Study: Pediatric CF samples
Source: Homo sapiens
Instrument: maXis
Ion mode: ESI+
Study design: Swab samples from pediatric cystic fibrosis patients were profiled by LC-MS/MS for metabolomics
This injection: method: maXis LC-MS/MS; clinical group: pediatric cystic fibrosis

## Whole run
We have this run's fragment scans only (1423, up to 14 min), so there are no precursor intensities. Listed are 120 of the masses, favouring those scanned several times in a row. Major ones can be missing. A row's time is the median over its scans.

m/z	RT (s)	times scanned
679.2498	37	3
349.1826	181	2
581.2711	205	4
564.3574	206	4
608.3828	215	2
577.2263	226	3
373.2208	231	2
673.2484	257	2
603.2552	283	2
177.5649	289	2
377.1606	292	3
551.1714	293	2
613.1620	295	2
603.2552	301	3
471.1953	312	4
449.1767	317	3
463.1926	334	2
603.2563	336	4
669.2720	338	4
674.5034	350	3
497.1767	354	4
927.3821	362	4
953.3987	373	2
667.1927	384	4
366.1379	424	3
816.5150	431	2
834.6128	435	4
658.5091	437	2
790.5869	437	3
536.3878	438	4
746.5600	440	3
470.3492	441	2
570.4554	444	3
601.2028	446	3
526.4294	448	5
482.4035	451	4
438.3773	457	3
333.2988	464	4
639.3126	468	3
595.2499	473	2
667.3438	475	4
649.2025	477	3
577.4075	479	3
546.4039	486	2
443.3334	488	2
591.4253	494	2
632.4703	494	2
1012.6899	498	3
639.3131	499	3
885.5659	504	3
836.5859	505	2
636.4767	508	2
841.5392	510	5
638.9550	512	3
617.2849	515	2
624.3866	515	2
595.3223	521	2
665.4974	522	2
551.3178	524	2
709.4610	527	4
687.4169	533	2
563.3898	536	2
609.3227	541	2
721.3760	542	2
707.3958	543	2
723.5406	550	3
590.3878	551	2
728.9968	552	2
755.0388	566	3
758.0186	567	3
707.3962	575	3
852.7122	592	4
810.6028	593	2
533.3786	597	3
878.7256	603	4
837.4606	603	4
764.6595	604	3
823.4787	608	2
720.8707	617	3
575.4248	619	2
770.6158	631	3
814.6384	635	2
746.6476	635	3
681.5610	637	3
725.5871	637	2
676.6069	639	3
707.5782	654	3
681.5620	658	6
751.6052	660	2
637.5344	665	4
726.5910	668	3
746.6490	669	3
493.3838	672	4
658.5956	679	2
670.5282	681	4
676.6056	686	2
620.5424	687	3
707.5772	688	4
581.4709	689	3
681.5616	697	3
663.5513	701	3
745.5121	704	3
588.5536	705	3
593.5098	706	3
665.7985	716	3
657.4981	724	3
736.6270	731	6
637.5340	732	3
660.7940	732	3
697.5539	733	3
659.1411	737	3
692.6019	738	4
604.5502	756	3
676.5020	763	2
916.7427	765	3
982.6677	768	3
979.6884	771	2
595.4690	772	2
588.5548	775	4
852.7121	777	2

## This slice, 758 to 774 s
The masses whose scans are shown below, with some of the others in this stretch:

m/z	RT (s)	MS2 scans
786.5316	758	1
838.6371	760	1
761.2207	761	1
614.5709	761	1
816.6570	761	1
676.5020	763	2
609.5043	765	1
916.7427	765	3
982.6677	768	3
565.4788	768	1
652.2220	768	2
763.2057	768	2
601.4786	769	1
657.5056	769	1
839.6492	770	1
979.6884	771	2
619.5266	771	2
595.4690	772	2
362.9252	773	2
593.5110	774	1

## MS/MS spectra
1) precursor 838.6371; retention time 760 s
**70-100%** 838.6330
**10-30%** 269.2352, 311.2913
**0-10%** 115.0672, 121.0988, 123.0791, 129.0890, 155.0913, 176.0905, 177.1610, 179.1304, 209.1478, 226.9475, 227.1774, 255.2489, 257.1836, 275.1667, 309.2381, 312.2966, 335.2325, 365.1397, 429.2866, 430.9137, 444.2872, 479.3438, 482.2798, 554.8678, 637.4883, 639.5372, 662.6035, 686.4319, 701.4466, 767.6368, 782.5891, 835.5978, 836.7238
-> Ion formula probably C46H89NNaO10+. This ion alone may not settle the call.

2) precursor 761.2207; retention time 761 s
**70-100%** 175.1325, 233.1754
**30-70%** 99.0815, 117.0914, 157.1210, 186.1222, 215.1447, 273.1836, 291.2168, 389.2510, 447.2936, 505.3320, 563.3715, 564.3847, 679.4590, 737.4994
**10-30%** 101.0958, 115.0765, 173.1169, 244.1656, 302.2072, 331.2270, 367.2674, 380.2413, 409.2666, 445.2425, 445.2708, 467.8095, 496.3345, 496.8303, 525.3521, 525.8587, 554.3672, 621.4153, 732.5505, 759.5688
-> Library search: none. No formula scored well. Fragments with one fitting formula: 173.1169 C9H17O3+, 117.0914 C6H13O2+, 101.0958 C6H13O+.

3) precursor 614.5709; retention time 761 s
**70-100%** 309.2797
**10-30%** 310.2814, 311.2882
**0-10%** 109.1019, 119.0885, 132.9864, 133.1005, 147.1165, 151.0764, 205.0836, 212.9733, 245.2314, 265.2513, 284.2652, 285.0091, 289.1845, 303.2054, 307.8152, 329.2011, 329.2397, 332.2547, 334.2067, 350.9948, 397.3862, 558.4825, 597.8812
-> Ion formula probably C37H76NO5+. This scan alone may not settle the call.

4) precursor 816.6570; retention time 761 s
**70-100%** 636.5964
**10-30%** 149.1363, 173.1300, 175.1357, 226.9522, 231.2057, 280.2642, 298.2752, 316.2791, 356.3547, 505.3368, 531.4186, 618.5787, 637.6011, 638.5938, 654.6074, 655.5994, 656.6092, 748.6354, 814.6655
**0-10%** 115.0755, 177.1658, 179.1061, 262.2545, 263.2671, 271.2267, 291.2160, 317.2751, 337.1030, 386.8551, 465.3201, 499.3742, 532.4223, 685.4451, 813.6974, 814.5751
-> Ion formula probably C46H90NO10+. This scan alone may not settle the call.

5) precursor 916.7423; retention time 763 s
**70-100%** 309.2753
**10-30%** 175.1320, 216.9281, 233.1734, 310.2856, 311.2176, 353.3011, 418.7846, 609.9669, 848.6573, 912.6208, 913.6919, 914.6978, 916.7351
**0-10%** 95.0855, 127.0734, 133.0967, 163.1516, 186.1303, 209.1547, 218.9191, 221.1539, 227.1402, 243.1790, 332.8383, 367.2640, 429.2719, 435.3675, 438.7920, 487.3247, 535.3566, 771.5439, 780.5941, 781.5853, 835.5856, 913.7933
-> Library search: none. No formula scored well. Fragments with one fitting formula: 133.0967 C5H13N2O2+, 95.0855 C7H11+.

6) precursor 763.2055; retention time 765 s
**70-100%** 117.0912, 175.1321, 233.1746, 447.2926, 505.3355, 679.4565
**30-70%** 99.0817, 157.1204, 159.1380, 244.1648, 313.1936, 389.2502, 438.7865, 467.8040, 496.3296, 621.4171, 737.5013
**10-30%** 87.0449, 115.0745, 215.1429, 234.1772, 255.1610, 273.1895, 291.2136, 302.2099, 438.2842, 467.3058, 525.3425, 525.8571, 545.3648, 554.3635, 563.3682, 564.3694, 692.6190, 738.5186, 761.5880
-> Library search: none. No formula scored well. Fragments with one fitting formula: 159.1380 C9H19O2+, 117.0912 C6H13O2+.

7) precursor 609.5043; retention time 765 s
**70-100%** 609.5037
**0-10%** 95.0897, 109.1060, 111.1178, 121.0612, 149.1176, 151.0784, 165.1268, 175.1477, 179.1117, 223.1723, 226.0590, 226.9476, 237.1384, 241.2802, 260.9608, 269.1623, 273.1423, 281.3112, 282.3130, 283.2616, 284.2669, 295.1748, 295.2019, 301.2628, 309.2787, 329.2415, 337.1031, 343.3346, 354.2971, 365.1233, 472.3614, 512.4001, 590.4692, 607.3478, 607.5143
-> Ion formula probably C37H69O6+. This scan alone may not settle the call.

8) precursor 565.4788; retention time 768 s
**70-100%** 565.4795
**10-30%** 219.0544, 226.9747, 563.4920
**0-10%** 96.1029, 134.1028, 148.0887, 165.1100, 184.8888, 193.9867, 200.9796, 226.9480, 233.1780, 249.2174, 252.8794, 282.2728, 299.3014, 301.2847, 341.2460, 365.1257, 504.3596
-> Ion formula probably C33H66NaO5+. This ion alone may not settle the call.

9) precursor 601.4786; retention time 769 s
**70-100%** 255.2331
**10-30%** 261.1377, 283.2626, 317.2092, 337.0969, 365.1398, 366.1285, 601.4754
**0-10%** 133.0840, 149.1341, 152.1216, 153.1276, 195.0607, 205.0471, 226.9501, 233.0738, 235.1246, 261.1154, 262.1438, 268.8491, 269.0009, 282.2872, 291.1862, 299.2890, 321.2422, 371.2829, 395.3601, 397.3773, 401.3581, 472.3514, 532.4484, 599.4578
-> Ion formula probably C38H65O5+. This scan alone may not settle the call.

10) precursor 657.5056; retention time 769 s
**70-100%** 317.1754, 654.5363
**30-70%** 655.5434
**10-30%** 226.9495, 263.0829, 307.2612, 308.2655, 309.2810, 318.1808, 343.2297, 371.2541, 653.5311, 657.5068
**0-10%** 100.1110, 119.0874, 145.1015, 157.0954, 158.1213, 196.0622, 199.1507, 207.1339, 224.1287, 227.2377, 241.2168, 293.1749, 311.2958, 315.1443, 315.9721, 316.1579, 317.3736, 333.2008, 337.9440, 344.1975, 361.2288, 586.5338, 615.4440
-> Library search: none. No formula scored well. Fragments with one fitting formula: 145.1015 C11H13+, 100.1110 C6H14N+.

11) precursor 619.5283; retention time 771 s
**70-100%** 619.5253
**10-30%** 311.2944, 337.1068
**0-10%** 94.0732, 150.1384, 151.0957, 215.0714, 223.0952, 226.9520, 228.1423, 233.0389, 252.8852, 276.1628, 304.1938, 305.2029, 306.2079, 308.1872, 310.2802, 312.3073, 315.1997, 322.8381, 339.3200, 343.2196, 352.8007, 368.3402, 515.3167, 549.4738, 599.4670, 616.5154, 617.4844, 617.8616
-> Ion formula probably C39H71O5+.

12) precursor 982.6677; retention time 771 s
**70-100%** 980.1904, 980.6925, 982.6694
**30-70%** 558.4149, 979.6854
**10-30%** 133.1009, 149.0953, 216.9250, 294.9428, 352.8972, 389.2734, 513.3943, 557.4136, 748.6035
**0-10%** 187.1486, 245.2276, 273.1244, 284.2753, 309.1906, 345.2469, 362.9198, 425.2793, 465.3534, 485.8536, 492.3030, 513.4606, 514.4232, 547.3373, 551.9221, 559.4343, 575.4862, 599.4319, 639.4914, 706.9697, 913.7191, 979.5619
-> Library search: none. No formula scored well. Fragments with one fitting formula: 133.1009 C10H13+.

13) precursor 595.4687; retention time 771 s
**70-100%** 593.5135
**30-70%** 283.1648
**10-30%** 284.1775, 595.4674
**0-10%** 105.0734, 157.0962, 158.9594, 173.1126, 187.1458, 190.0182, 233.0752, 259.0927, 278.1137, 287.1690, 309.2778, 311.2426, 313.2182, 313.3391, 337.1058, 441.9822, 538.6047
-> Ion formula probably C39H63O4+. This scan alone may not settle the call. Much of the strong signal is not assigned to this ion.

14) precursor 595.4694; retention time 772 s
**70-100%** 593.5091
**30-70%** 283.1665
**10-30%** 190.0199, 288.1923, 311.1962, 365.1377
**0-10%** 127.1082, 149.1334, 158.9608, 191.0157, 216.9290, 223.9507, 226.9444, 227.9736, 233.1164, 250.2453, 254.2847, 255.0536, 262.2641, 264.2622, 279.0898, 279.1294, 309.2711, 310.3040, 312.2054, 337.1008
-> Ion formula probably C39H63O4+. This scan alone may not settle the call. Much of the strong signal is not assigned to this ion.

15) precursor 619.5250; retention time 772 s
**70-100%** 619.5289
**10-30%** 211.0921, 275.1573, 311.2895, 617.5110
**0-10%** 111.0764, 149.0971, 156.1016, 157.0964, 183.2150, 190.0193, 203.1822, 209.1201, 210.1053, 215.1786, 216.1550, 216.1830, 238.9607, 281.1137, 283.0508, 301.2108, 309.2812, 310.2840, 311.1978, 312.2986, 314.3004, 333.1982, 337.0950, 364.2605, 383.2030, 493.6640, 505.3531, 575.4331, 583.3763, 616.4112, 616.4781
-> Ion formula probably C39H71O5+. This scan alone may not settle the call.

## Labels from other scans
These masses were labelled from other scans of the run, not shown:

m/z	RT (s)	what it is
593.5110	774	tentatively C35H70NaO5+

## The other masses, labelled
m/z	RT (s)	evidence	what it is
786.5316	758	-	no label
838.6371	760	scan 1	tentatively C46H89NNaO10+
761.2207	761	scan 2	no label
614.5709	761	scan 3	tentatively C37H76NO5+
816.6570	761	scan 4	tentatively C46H90NO10+
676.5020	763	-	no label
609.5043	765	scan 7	tentatively C37H69O6+
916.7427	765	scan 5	no label
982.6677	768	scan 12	no label
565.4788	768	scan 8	tentatively C33H66NaO5+
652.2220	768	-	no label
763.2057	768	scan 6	no label
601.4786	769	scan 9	tentatively C38H65O5+
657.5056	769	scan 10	no label
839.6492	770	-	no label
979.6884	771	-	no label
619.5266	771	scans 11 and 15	tentatively C39H71O5+
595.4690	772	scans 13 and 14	tentatively C39H63O4+ (the spectrum may be mixed)
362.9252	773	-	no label